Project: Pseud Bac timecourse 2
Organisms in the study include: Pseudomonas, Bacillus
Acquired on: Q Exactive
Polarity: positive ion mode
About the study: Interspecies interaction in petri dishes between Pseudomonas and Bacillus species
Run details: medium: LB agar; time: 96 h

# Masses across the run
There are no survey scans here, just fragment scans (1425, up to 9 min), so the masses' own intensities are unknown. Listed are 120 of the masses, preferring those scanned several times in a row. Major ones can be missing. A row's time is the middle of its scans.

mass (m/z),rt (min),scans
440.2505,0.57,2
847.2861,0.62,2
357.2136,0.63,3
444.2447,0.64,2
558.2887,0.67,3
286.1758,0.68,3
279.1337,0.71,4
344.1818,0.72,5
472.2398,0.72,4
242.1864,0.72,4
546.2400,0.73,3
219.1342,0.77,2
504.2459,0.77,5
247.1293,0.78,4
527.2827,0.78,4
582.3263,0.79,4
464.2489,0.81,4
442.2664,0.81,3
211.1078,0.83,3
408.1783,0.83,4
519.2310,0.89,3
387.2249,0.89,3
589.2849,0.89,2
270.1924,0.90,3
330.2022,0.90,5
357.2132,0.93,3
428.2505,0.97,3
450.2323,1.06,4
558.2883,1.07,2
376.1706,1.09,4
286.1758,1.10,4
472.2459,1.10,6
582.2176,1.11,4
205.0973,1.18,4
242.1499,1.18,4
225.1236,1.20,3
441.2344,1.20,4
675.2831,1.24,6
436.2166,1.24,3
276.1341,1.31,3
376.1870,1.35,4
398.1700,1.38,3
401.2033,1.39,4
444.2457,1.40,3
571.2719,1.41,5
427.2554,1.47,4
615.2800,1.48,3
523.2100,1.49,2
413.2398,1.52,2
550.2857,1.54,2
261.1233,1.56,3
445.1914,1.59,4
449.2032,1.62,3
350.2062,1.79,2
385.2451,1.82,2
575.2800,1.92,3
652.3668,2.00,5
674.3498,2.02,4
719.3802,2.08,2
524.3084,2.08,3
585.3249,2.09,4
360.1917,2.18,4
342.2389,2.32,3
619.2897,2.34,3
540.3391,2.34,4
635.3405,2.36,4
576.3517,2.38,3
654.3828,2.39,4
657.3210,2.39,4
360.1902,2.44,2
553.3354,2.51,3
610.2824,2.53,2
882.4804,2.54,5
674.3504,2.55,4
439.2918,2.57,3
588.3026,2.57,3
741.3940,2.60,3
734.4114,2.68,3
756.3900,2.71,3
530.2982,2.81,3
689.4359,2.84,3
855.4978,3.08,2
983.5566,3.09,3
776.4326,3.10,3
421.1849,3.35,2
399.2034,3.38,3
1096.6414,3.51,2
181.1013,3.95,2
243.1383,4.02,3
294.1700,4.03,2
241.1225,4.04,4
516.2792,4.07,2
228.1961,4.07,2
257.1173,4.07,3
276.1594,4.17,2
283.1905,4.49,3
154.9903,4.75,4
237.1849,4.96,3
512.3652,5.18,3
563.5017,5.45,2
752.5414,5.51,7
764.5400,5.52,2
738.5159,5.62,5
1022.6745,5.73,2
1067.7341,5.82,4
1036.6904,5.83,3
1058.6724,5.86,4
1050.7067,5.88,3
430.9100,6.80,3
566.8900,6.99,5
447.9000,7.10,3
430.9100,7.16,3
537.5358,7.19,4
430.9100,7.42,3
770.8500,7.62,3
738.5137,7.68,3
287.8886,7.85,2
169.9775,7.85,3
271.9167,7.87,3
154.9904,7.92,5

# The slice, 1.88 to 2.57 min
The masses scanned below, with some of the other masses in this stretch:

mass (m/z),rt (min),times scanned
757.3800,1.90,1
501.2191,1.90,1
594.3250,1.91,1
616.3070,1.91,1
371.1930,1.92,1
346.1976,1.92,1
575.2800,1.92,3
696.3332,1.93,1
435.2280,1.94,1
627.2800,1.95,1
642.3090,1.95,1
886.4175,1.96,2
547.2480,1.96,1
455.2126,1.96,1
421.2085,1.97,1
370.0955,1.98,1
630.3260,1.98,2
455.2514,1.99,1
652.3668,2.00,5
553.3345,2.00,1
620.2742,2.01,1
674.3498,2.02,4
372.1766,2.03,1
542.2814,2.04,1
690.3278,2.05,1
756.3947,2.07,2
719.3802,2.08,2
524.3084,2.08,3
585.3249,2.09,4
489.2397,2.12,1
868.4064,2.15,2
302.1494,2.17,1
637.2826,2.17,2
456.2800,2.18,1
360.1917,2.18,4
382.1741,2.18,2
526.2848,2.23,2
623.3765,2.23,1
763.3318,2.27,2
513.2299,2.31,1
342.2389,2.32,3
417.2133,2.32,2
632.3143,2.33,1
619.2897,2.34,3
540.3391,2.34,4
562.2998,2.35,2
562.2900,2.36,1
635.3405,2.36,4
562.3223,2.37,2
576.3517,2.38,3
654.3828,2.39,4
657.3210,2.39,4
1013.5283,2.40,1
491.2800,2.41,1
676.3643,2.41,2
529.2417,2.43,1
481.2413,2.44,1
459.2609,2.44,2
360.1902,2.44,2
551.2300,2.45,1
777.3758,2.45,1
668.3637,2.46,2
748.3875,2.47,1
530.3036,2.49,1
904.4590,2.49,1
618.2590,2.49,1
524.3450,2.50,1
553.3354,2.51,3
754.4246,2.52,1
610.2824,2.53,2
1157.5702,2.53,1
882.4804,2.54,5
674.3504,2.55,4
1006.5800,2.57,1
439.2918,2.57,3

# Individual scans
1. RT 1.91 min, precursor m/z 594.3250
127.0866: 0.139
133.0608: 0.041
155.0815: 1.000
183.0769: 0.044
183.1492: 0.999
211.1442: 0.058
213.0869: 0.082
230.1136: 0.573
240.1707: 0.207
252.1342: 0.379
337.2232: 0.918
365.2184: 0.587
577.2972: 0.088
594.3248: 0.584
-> [M+H]+ of C27H43N7O8; a weak lead is CCC(C)C(NC(=O)C1CCCN1C(=O)CNC(=O)C1CCCN1)C(=O)N1CCCC1C(=O)NC(CC(N)=O)C(=O)O or something close to it.
Fragment ions: 127.0866 C6H11N2O+; 133.0608 C4H9N2O3+; 155.0815 C7H11N2O2+; 183.0769 C8H11N2O3+; 183.1492 C10H19N2O+; 211.1442 C11H19N2O2+; 213.0869 C9H13N2O4+; 230.1136 C9H16N3O4+; 240.1707 C12H22N3O2+; 252.1342 C12H18N3O3+; 577.2972 C27H41N6O8+ (NH3 lost); 594.3248 C27H44N7O8+ (precursor)

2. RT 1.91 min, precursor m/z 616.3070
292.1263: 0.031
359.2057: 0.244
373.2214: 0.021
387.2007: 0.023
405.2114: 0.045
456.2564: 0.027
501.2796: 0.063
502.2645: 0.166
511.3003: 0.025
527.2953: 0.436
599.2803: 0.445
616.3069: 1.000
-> Appears at about the same time as scan 1, and together they fit one molecule, C27H43N7O8, as [M+H]+ there and [M+Na]+ here. That would make the ion C27H43N7NaO8+.
Fragment ions: 405.2114 C18H30N4NaO5+; 501.2796 C23H38N6NaO5+; 527.2953 C25H40N6NaO5+ (C2H3NO3 lost); 599.2803 C27H40N6NaO8+ (NH3 lost); 616.3069 C27H43N7NaO8+ (precursor)

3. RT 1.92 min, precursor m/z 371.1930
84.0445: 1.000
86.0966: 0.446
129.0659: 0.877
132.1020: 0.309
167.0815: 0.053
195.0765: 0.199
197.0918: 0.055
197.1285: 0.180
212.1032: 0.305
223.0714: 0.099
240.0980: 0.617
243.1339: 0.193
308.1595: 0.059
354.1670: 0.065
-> C16H27N4O6+; most likely C16H26N4O6 as [M+H]+. No structure assigned.
Possible structures for C16H26N4O6 [M+H]+ (probability): 9% CC(C)CC(NC(=O)C(CCC(N)=O)NC(=O)C1CCC(=O)N1)C(=O)O (in silico); 3% CCC(C)C(NC(=O)C(CCC(N)=O)NC(=O)C1CCC(=O)N1)C(=O)O (in silico); 88% other
Fragment ions: 84.0445 C4H6NO+; 86.0966 C5H12N+; 129.0659 C5H9N2O2+; 132.1020 C6H14NO2+; 167.0815 C8H11N2O2+; 195.0765 C9H11N2O3+; 197.0918 C9H13N2O3+; 197.1285 C10H17N2O2+; 212.1032 C9H14N3O3+; 223.0714 C10H11N2O4+; 240.0980 C10H14N3O4+; 243.1339 C11H19N2O4+; 308.1595 C15H22N3O4+ (CH5NO2 lost); 354.1670 C16H24N3O6+ (NH3 lost)

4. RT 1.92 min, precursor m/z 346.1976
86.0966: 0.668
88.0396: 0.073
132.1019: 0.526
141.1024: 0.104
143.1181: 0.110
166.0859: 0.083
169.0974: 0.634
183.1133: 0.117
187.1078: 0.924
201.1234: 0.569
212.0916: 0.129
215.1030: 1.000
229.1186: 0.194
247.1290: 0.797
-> C15H28N3O6+; most likely C15H27N3O6 as [M+H]+. No structure assigned. Likely class: Polypeptides.
Possible structures for C15H27N3O6 [M+H]+ (probability): 6% Val-Asp-Ile, CCC(C)C(NC(=O)C(CC(=O)O)NC(=O)C(N)C(C)C)C(=O)O; 4% Asp-Val-Ile, CCC(C)C(NC(=O)C(NC(=O)C(N)CC(=O)O)C(C)C)C(=O)O; 4% Leu-Asp-Val, CC(C)CC(N)C(=O)NC(CC(=O)O)C(=O)NC(C(=O)O)C(C)C; 3% Val-Asp-Leu, CC(C)CC(NC(=O)C(CC(=O)O)NC(=O)C(N)C(C)C)C(=O)O; 3% Asp-Val-Leu, CC(C)CC(NC(=O)C(NC(=O)C(N)CC(=O)O)C(C)C)C(=O)O; 80% other
Fragment ions: 86.0966 C5H12N+; 88.0396 C3H6NO2+; 132.1019 C6H14NO2+; 141.1024 C7H13N2O+; 143.1181 C7H15N2O+; 166.0859 C9H12NO2+; 169.0974 C8H13N2O2+; 183.1133 C9H15N2O2+; 187.1078 C8H15N2O3+; 201.1234 C9H17N2O3+; 212.0916 C10H14NO4+; 215.1030 C9H15N2O4+; 229.1186 C10H17N2O4+; 247.1290 C10H19N2O5+ (C5H9NO lost)

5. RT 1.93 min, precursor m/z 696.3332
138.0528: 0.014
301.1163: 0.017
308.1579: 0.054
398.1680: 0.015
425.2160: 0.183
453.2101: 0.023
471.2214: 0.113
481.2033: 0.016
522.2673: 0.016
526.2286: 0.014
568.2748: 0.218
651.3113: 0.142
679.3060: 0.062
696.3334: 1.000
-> C32H47N7NaO9+; most likely C32H47N7O9 as [M+Na]+. No structure assigned.
Possible structures for C32H47N7O9 [M+Na]+ (probability): 43% CC(N)C(=O)NC(C(=O)N1CCCC1C(=O)NC(Cc1ccc(O)cc1)C(=O)N1CCCC1C(=O)NC(CCC(N)=O)C(=O)O)C(C)C; 5% CC(=O)NCCCCC(N)C(=O)N1CCCC1C(=O)NC(Cc1ccc(O)cc1)C(=O)N1CCCC1C(=O)NC(CCC(N)=O)C(=O)O (in silico); 52% other
Fragment ions: 651.3113 C31H44N6NaO8+ (CH3NO lost); 679.3060 C32H44N6NaO9+ (NH3 lost); 696.3334 C32H47N7NaO9+ (precursor)

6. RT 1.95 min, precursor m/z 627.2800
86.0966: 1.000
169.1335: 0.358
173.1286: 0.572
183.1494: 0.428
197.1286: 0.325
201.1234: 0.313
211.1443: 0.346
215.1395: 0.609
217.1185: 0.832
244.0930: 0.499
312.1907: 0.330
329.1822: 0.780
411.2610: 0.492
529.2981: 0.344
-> Small ions: 173.1286 C8H17N2O2+, 169.1335 C9H17N2O+, 86.0966 C5H12N+. Commonly read as 86.0966 (leucine or isoleucine immonium), though other structures fit.

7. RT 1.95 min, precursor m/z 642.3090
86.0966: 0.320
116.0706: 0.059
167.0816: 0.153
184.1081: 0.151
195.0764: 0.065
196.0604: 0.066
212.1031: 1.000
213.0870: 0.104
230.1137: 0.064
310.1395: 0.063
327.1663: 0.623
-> The ion is C27H44N7O11+. Likely class: Polypeptides.
Fragment ions: 86.0966 C5H12N+; 116.0706 C5H10NO2+; 167.0816 C8H11N2O2+; 184.1081 C8H14N3O2+; 195.0764 C9H11N2O3+; 196.0604 C9H10NO4+; 212.1031 C9H14N3O3+; 213.0870 C9H13N2O4+; 230.1137 C9H16N3O4+; 310.1395 C14H20N3O5+

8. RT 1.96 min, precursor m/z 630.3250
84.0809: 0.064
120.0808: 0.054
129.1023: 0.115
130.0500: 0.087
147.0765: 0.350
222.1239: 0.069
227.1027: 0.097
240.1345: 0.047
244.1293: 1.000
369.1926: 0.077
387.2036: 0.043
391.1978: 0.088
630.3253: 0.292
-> C30H44N7O8+; most likely C30H43N7O8 as [M+H]+. No structure assigned. Likely class: Polypeptides.
Possible structures for C30H43N7O8 [M+H]+ (probability): 23% NCCCCC(NC(=O)C1CCC(=O)N1)C(=O)NC(Cc1ccccc1)C(=O)N1CCCC1C(=O)NC(CCC(N)=O)C(=O)O (in silico); 77% other
Fragment ions: 84.0809 C5H10N+; 120.0808 C8H10N+; 129.1023 C6H13N2O+; 130.0500 C5H8NO3+; 147.0765 C5H11N2O3+; 222.1239 C11H16N3O2+; 227.1027 C10H15N2O4+; 240.1345 C11H18N3O3+; 244.1293 C10H18N3O4+; 369.1926 C20H25N4O3+; 387.2036 C20H27N4O4+; 391.1978 C19H27N4O5+; 630.3253 C30H44N7O8+ (precursor)

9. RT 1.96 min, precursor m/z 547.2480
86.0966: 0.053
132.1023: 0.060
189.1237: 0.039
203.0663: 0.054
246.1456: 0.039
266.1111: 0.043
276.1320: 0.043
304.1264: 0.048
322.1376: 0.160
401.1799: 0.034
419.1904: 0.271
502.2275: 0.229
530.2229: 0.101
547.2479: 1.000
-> C23H36N6NaO8+; most likely C23H36N6O8 as [M+Na]+. No structure assigned. Likely class: Polypeptides.
Possible structures for C23H36N6O8 [M+Na]+ (probability): 8% CCC(C)C(NC(=O)CNC(=O)C1CCC(=O)N1)C(=O)N1CCCC1C(=O)NC(CCC(N)=O)C(=O)O (in silico); 3% CC(C)CC(NC(=O)CNC(=O)C1CCC(=O)N1)C(=O)N1CCCC1C(=O)NC(CCC(N)=O)C(=O)O (in silico); 89% other
Fragment ions: 86.0966 C5H12N+; 132.1023 C6H14NO2+; 189.1237 C8H17N2O3+; 203.0663 C7H11N2O5+; 266.1111 C10H17N3NaO4+; 276.1320 C12H19N3NaO3+; 322.1376 C13H21N3NaO5+; 401.1799 C18H26N4NaO5+; 502.2275 C22H33N5NaO7+ (CH3NO lost); 530.2229 C23H33N5NaO8+ (NH3 lost); 547.2479 C23H36N6NaO8+ (precursor)

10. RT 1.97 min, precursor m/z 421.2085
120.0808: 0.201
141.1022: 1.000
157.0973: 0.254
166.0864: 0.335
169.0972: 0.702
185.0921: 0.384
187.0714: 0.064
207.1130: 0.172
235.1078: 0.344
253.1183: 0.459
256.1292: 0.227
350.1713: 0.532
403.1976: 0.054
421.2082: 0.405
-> C20H29N4O6+; most likely C20H28N4O6 as [M+H]+. No structure assigned.
Possible structures for C20H28N4O6 [M+H]+ (probability): 22% CC(N)C(=O)N1CCCC1C(=O)NC(CO)C(=O)NC(Cc1ccccc1)C(=O)O (in silico); 78% other
Fragment ions: 120.0808 C8H10N+; 141.1022 C7H13N2O+; 157.0973 C7H13N2O2+; 166.0864 C9H12NO2+; 169.0972 C8H13N2O2+; 185.0921 C8H13N2O3+; 187.0714 C7H11N2O4+; 207.1130 C11H15N2O2+; 235.1078 C12H15N2O3+; 253.1183 C12H17N2O4+; 256.1292 C11H18N3O4+; 350.1713 C17H24N3O5+ (C3H5NO lost); 403.1976 C20H27N4O5+ (H2O lost); 421.2082 C20H29N4O6+ (precursor)

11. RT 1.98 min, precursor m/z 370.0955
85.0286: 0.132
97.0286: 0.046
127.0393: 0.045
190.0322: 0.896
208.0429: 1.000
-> Best ion formula, uncertain: C16H20NO7S+.
Fragment ions: 85.0286 C4H5O2+; 97.0286 C5H5O2+; 127.0393 C6H7O3+; 190.0322 C10H8NOS+; 208.0429 C10H10NO2S+

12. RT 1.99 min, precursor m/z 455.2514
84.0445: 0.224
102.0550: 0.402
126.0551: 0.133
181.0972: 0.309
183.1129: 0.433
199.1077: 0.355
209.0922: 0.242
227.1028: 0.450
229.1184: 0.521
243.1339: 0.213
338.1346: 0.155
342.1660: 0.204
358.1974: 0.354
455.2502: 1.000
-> Small ions: 126.0551 C6H8NO2+, 102.0550 C4H8NO2+, 84.0445 C4H6NO+. Commonly read as 84.0445 (glutamate or glutamine fragment), though other structures fit. Candidate ion formulas, none certain: C21H35N4O7+ 0.11.

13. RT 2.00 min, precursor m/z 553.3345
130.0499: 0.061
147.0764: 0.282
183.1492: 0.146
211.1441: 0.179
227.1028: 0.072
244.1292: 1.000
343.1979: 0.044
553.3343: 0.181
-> [M+H]+ of C26H44N6O7; a weak lead is CC(C)CC(N)C(=O)N1CCCC1C(=O)NC(C(=O)N1CCCC1C(=O)NC(CCC(N)=O)C(=O)O)C(C)C or something close to it.
Fragment ions: 130.0499 C5H8NO3+; 147.0764 C5H11N2O3+; 183.1492 C10H19N2O+; 211.1441 C11H19N2O2+; 227.1028 C10H15N2O4+; 244.1292 C10H18N3O4+; 343.1979 C15H27N4O5+; 553.3343 C26H45N6O7+ (precursor)

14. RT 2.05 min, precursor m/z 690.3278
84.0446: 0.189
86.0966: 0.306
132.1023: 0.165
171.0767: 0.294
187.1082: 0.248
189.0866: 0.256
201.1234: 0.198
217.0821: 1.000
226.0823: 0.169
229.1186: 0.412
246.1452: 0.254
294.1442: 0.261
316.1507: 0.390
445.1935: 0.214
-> Best ion formula, uncertain: C28H48N7O13+.
Fragment ions: 84.0446 C4H6NO+; 86.0966 C5H12N+; 132.1023 C6H14NO2+; 171.0767 C7H11N2O3+; 187.1082 C8H15N2O3+; 189.0866 C7H13N2O4+; 201.1234 C9H17N2O3+; 217.0821 C8H13N2O5+; 226.0823 C9H12N3O4+; 229.1186 C10H17N2O4+; 246.1452 C10H20N3O4+; 294.1442 C14H20N3O4+

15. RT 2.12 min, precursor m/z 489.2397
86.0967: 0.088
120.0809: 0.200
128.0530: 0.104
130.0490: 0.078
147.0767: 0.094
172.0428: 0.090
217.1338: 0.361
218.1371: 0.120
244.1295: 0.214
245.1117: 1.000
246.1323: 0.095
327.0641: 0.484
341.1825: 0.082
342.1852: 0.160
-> Best ion formula, uncertain: C21H37N4O7S+. This scan alone may not settle the call.
Fragment ions: 86.0967 C5H12N+; 120.0809 C8H10N+; 128.0530 C6H10NS+; 130.0490 C5H8NO3+; 147.0767 C5H11N2O3+; 172.0428 C7H10NO2S+; 217.1338 C13H17N2O+; 244.1295 C10H18N3O4+; 245.1117 C14H17N2S+; 341.1825 C15H25N4O5+; 342.1852 C16H28N3O3S+

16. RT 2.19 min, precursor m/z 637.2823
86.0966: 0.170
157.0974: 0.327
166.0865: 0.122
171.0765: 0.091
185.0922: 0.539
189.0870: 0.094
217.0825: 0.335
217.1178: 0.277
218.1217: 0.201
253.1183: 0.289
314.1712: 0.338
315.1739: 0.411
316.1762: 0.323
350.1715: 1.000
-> C28H41N6O11+; most likely C28H40N6O11 as [M+H]+. No structure assigned. Likely class: Polypeptides. This scan alone may not settle the call.
Fragment ions: 86.0966 C5H12N+; 157.0974 C7H13N2O2+; 166.0865 C9H12NO2+; 171.0765 C7H11N2O3+; 185.0922 C8H13N2O3+; 189.0870 C7H13N2O4+; 217.1178 C9H17N2O4+; 253.1183 C12H17N2O4+; 314.1712 C14H24N3O5+; 315.1739 C23H23O+; 350.1715 C17H24N3O5+

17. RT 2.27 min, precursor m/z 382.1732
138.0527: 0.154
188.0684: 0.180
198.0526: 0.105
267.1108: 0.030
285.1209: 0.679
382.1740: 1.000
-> Likely Pro-Phe-Pro, O=C(NC(Cc1ccccc1)C(=O)N1CCCC1C(=O)O)C1CCCN1 or a close isomer (C19H25N3O4, [M+Na]+). Likely class: Polypeptides.
Fragment ions: 138.0527 C5H9NNaO2+; 188.0684 C9H11NNaO2+; 198.0526 C10H9NNaO2+; 267.1108 C14H16N2NaO2+; 285.1209 C14H18N2NaO3+ (C5H7NO lost); 382.1740 C19H25N3NaO4+ (precursor)

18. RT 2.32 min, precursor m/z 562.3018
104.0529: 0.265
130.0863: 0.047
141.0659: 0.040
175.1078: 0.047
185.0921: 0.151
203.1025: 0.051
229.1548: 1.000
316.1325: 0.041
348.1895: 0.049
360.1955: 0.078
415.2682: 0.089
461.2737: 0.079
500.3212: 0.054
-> Best ion formula, uncertain: C26H45KN5O6+. This ion alone may not settle the call.
Fragment ions: 130.0863 C6H12NO2+; 141.0659 C6H9N2O2+; 175.1078 C7H15N2O3+; 185.0921 C8H13N2O3+; 203.1025 C8H15N2O4+; 229.1548 C11H21N2O3+; 348.1895 C13H31KN3O5+; 360.1955 C24H26NO2+; 415.2682 C18H40KN4O4+

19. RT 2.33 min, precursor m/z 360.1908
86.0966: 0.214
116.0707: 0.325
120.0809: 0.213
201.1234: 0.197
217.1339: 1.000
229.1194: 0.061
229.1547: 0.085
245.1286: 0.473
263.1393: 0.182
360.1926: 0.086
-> Comes out with scan 17, and the two masses fit one molecule, C19H25N3O4, as [M+Na]+ there and [M+H]+ here. Likely Pro-Phe-Pro, O=C(NC(Cc1ccccc1)C(=O)N1CCCC1C(=O)O)C1CCCN1 or a close isomer (C19H25N3O4, [M+H]+). Likely class: Polypeptides.
Fragment ions: 86.0966 C5H12N+; 116.0707 C5H10NO2+; 120.0809 C8H10N+; 201.1234 C9H17N2O3+; 217.1339 C13H17N2O+; 229.1194 C10H17N2O4+; 229.1547 C11H21N2O3+; 245.1286 C14H17N2O2+; 263.1393 C14H19N2O3+ (C5H7NO lost); 360.1926 C19H26N3O4+ (precursor)

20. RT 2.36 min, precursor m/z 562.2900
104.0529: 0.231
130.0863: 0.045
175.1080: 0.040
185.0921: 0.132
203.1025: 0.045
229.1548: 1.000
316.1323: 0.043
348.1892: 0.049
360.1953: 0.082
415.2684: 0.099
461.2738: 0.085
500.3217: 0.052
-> C24H44N5O8S+; most likely C24H43N5O8S as [M+H]+. No structure assigned.
Fragment ions: 104.0529 C4H10NS+; 130.0863 C6H12NO2+; 175.1080 C7H15N2O3+; 185.0921 C8H13N2O3+; 203.1025 C8H15N2O4+; 229.1548 C11H21N2O3+; 316.1323 C13H22N3O4S+; 360.1953 C16H30N3O4S+

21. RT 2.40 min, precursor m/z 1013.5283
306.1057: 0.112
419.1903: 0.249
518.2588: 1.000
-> Best ion formula, uncertain: C46H74N10NaO14+.

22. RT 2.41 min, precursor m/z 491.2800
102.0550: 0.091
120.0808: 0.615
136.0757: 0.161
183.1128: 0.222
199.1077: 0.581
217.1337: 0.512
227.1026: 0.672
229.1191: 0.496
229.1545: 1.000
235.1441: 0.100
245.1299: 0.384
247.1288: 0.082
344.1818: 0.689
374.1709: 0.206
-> Small ions: 136.0757 C8H10NO+, 120.0808 C8H10N+, 102.0550 C4H8NO2+. Commonly read as 136.0757 (tyrosine immonium), 120.0808 (phenylalanine immonium), though other structures fit.

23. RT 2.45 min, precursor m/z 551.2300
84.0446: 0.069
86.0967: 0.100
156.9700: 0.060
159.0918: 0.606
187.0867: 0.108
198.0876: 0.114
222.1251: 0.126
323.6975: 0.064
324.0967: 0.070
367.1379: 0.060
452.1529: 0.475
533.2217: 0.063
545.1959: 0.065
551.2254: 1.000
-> C24H35N6O7S+; most likely C24H34N6O7S as [M+H]+. No structure assigned. This scan alone may not settle the call.
Possible structures for C24H34N6O7S [M+H]+ (probability): 17% CSCCC(NC(=O)C(Cc1c[nH]c2ccccc12)NC(=O)C(CO)NC(=O)C(N)CCC(N)=O)C(=O)O (in silico); 83% other
Fragment ions: 84.0446 C4H6NO+; 86.0967 C5H12N+; 156.9700 C4HN2O3S+; 159.0918 C10H11N2+; 187.0867 C11H11N2O+; 198.0876 C8H12N3O3+; 452.1529 C23H24N4O4S+•; 551.2254 C24H35N6O7S+ (precursor)

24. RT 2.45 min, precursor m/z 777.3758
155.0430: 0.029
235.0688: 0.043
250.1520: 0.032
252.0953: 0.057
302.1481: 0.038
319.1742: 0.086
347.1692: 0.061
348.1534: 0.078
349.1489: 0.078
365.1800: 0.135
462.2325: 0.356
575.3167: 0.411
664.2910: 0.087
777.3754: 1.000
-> C33H54N8NaO12+; most likely C33H54N8O12 as [M+Na]+. No structure assigned.
Fragment ions: 252.0953 C9H15N3NaO4+; 302.1481 C14H21N3NaO3+; 664.2910 C27H43N7NaO11+; 777.3754 C33H54N8NaO12+ (precursor)

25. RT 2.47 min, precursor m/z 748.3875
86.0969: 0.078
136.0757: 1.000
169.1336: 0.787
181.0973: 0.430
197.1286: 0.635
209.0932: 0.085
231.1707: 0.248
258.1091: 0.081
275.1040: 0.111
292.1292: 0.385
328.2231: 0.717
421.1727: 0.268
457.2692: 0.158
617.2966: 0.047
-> [M+H]+ of C35H53N7O11; a weak lead is CC(C)CC(NC(=O)C(NC(=O)C1CCCN1C(=O)C(CCC(=O)O)NC(=O)C(CCC(N)=O)NC(=O)C(N)Cc1ccc(O)cc1)C(C)C)C(=O)O or something close to it. Likely class: Carboxylic acids and derivatives.
Possible structures for C35H53N7O11 [M+H]+ (probability): 37% CC(C)CC(NC(=O)C(NC(=O)C1CCCN1C(=O)C(CCC(=O)O)NC(=O)C(CCC(N)=O)NC(=O)C(N)Cc1ccc(O)cc1)C(C)C)C(=O)O; 63% other
Fragment ions: 86.0969 C5H12N+; 136.0757 C8H10NO+; 169.1336 C9H17N2O+; 181.0973 C9H13N2O2+; 197.1286 C10H17N2O2+; 231.1707 C11H23N2O3+; 275.1040 C15H11N6+; 292.1292 C14H18N3O4+; 328.2231 C16H30N3O4+; 421.1727 C19H25N4O7+; 457.2692 C26H37N2O5+

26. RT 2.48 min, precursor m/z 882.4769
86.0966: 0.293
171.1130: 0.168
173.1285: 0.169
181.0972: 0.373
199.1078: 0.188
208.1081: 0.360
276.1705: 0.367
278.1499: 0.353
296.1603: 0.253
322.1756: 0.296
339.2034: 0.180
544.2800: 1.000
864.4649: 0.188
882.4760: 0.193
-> Losses from the precursor: H2O to 864.4649. Small ions: 173.1285 C8H17N2O2+, 171.1130 C8H15N2O2+, 86.0966 C5H12N+. Commonly read as 86.0966 (leucine or isoleucine immonium), though other structures fit.

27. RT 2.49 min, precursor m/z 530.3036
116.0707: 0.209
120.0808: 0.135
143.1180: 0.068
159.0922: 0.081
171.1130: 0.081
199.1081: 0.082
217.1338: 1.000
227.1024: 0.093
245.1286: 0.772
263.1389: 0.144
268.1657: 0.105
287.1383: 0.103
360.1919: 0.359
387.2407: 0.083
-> Small ions: 171.1130 C8H15N2O2+, 159.0922 C10H11N2+, 143.1180 C7H15N2O+, 120.0808 C8H10N+, 116.0707 C5H10NO2+.

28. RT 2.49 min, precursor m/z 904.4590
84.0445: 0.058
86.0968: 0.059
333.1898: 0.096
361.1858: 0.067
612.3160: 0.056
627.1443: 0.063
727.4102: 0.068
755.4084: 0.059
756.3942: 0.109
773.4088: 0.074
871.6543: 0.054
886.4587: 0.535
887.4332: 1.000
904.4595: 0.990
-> Best ion formula, uncertain: C42H66N9O11S+. This scan alone may not settle the call.
Fragment ions: 84.0445 C4H6NO+; 86.0968 C5H12N+; 887.4332 C42H63N8O11S+ (NH3 lost); 904.4595 C42H66N9O11S+ (precursor)

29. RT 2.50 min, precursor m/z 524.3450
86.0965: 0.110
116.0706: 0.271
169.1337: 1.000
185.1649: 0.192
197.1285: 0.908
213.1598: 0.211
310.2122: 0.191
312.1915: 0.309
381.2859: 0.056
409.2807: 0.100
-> [M+H]+ of C26H45N5O6; a weak lead is CC(C)CC(NC(=O)C(N)C(C)C)C(=O)N1CCCC1C(=O)NC(C(=O)N1CCCC1C(=O)O)C(C)C or something close to it. Likely class: Polypeptides.
Fragment ions: 86.0965 C5H12N+; 116.0706 C5H10NO2+; 169.1337 C9H17N2O+; 185.1649 C10H21N2O+; 197.1285 C10H17N2O2+; 213.1598 C11H21N2O2+; 310.2122 C16H28N3O3+; 312.1915 C15H26N3O4+; 381.2859 C20H37N4O3+; 409.2807 C21H37N4O4+

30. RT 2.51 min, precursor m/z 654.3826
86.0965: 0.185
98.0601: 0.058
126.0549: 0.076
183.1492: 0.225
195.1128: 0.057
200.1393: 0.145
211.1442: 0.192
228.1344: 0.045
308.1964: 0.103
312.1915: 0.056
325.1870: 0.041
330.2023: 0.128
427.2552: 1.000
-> [M+H]+ of C30H51N7O9; a weak lead is CCC(C)C(NC(=O)C(N)CC(N)=O)C(=O)N1CCCC1C(=O)N1CCCC1C(=O)NC(CC(C)C)C(=O)NC(C(=O)O)C(C)O or something close to it. Likely class: Polypeptides.
Fragment ions: 86.0965 C5H12N+; 98.0601 C5H8NO+; 126.0549 C6H8NO2+; 183.1492 C10H19N2O+; 195.1128 C10H15N2O2+; 200.1393 C9H18N3O2+; 211.1442 C11H19N2O2+; 228.1344 C10H18N3O3+; 308.1964 C16H26N3O3+; 312.1915 C15H26N3O4+; 330.2023 C15H28N3O5+; 427.2552 C20H35N4O6+

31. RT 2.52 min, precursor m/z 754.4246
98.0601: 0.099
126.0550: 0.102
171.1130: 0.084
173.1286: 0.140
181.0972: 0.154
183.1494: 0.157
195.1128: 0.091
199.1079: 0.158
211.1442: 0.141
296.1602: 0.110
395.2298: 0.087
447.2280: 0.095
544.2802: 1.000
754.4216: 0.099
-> Small ions: 173.1286 C8H17N2O2+, 171.1130 C8H15N2O2+, 126.0550 C6H8NO2+, 98.0601 C5H8NO+.

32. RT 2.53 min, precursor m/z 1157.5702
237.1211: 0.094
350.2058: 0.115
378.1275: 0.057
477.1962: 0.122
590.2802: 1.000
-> Best ion formula, uncertain: C52H82N10NaO18+. Some main peaks are unassigned, so the spectrum may be mixed.

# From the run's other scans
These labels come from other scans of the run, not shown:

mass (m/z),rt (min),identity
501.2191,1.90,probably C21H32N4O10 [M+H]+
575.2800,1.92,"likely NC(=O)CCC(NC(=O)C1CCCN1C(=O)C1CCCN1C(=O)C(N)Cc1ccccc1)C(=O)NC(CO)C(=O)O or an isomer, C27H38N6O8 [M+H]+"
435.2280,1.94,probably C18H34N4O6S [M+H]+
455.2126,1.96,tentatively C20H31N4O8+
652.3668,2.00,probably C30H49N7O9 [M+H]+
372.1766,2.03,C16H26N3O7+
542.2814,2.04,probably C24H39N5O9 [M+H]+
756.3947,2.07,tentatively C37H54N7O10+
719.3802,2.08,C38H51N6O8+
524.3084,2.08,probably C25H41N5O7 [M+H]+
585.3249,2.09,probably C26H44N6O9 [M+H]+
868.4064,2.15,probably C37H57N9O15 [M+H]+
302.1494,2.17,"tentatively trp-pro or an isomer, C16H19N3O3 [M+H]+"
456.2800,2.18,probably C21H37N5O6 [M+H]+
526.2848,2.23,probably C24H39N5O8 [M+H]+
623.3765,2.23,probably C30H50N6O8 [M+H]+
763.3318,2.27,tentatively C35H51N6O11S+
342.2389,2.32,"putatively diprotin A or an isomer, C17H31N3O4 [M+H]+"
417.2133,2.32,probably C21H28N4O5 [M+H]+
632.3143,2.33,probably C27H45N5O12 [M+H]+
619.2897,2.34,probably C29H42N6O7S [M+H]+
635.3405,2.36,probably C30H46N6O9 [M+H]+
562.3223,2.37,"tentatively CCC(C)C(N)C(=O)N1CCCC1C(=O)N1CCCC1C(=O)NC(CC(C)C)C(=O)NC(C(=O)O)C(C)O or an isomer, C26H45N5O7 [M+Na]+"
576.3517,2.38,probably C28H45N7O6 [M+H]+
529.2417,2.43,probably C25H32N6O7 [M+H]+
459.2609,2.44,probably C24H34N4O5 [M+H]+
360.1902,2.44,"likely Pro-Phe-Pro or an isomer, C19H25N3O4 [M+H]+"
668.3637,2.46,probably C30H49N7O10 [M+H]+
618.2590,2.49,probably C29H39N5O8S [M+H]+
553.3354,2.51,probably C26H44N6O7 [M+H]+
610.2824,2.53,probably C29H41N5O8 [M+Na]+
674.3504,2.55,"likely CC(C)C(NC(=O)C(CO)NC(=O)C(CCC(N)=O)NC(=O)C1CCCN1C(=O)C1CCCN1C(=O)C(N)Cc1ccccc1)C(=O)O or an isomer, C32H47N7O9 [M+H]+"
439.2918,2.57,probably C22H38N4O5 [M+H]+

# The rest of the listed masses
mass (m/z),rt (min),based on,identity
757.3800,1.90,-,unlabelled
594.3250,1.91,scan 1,"tentatively CCC(C)C(NC(=O)C1CCCN1C(=O)CNC(=O)C1CCCN1)C(=O)N1CCCC1C(=O)NC(CC(N)=O)C(=O)O or an isomer, C27H43N7O8 [M+H]+"
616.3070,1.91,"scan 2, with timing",probably [M+Na]+ of the molecule that gives 594.3250 (C27H43N7O8)
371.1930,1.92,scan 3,probably C16H26N4O6 [M+H]+
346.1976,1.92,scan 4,probably C15H27N3O6 [M+H]+
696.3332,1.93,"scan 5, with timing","probably C32H47N7O9 [M+Na]+, though it may just be [M+2Na-H]+ of the molecule that gives 652.3668 (C30H49N7O9)"
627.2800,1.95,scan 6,unlabelled
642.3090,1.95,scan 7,C27H44N7O11+
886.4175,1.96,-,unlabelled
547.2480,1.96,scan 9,probably C23H36N6O8 [M+Na]+
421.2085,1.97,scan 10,probably C20H28N4O6 [M+H]+
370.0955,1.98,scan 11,tentatively C16H20NO7S+
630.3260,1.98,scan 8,probably C30H43N7O8 [M+H]+
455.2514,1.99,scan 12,unlabelled
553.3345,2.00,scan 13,"tentatively CC(C)CC(N)C(=O)N1CCCC1C(=O)NC(C(=O)N1CCCC1C(=O)NC(CCC(N)=O)C(=O)O)C(C)C or an isomer, C26H44N6O7 [M+H]+"
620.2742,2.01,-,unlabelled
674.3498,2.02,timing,probably [M+Na]+ of the molecule that gives 652.3668 (C30H49N7O9)
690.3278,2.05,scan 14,tentatively C28H48N7O13+
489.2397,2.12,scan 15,tentatively C21H37N4O7S+
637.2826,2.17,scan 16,probably C28H40N6O11 [M+H]+
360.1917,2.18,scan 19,"likely Pro-Phe-Pro or an isomer, C19H25N3O4 [M+H]+"
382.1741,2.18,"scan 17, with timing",probably [M+Na]+ of the molecule that gives 360.1917 (likely Pro-Phe-Pro or an isomer)
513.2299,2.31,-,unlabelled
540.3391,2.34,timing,probably [M+H]+ of the molecule that gives 562.3223 (C26H45N5O7)
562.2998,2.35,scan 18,tentatively C26H45KN5O6+
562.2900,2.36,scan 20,probably C24H43N5O8S [M+H]+
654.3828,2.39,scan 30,"tentatively CCC(C)C(NC(=O)C(N)CC(N)=O)C(=O)N1CCCC1C(=O)N1CCCC1C(=O)NC(CC(C)C)C(=O)NC(C(=O)O)C(C)O or an isomer, C30H51N7O9 [M+H]+"
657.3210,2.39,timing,probably [M+Na]+ of the molecule that gives 635.3405 (C30H46N6O9)
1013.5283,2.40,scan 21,tentatively C46H74N10NaO14+
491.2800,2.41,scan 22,unlabelled
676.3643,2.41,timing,probably [M+Na]+ of the molecule that gives 654.3828 (C30H51N7O9)
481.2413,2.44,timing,probably [M+Na]+ of the molecule that gives 459.2609 (C24H34N4O5)
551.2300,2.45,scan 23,probably C24H34N6O7S [M+H]+
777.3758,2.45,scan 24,probably C33H54N8O12 [M+Na]+
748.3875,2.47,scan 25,"tentatively CC(C)CC(NC(=O)C(NC(=O)C1CCCN1C(=O)C(CCC(=O)O)NC(=O)C(CCC(N)=O)NC(=O)C(N)Cc1ccc(O)cc1)C(C)C)C(=O)O or an isomer, C35H53N7O11 [M+H]+"
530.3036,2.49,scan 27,unlabelled
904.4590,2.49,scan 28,tentatively C42H66N9O11S+
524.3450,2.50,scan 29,"tentatively CC(C)CC(NC(=O)C(N)C(C)C)C(=O)N1CCCC1C(=O)NC(C(=O)N1CCCC1C(=O)O)C(C)C or an isomer, C26H45N5O6 [M+H]+"
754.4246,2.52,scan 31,unlabelled
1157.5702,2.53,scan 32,tentatively C52H82N10NaO18+ (the spectrum may be mixed)
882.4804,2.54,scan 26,unlabelled
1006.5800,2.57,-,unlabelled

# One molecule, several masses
- At 1.91 min, 2 masses probably come from one molecule, tentatively CCC(C)C(NC(=O)C1CCCN1C(=O)CNC(=O)C1CCCN1)C(=O)N1CCCC1C(=O)NC(CC(N)=O)C(=O)O or an isomer (C27H43N7O8): 594.3250 [M+H]+ and 616.3070 [M+Na]+.
- At 2.00 min, 2 masses probably come from one molecule, C30H49N7O9: 652.3668 [M+H]+ and 674.3498 [M+Na]+.
- At 2.18 min, 2 masses probably come from one molecule, likely Pro-Phe-Pro or an isomer (C19H25N3O4): 360.1917 [M+H]+ and 382.1741 [M+Na]+.
- At 2.36 min, 2 masses probably come from one molecule, C30H46N6O9: 635.3405 [M+H]+ and 657.3210 [M+Na]+.
- At 2.37 min, 2 masses probably come from one molecule, tentatively CCC(C)C(N)C(=O)N1CCCC1C(=O)N1CCCC1C(=O)NC(CC(C)C)C(=O)NC(C(=O)O)C(C)O or an isomer (C26H45N5O7): 562.3223 [M+Na]+ and 540.3391 [M+H]+.
- At 2.39 min, 2 masses probably come from one molecule, tentatively CCC(C)C(NC(=O)C(N)CC(N)=O)C(=O)N1CCCC1C(=O)N1CCCC1C(=O)NC(CC(C)C)C(=O)NC(C(=O)O)C(C)O or an isomer (C30H51N7O9): 654.3828 [M+H]+ and 676.3643 [M+Na]+.
- At 2.44 min, 2 masses probably come from one molecule, C24H34N4O5: 459.2609 [M+H]+ and 481.2413 [M+Na]+.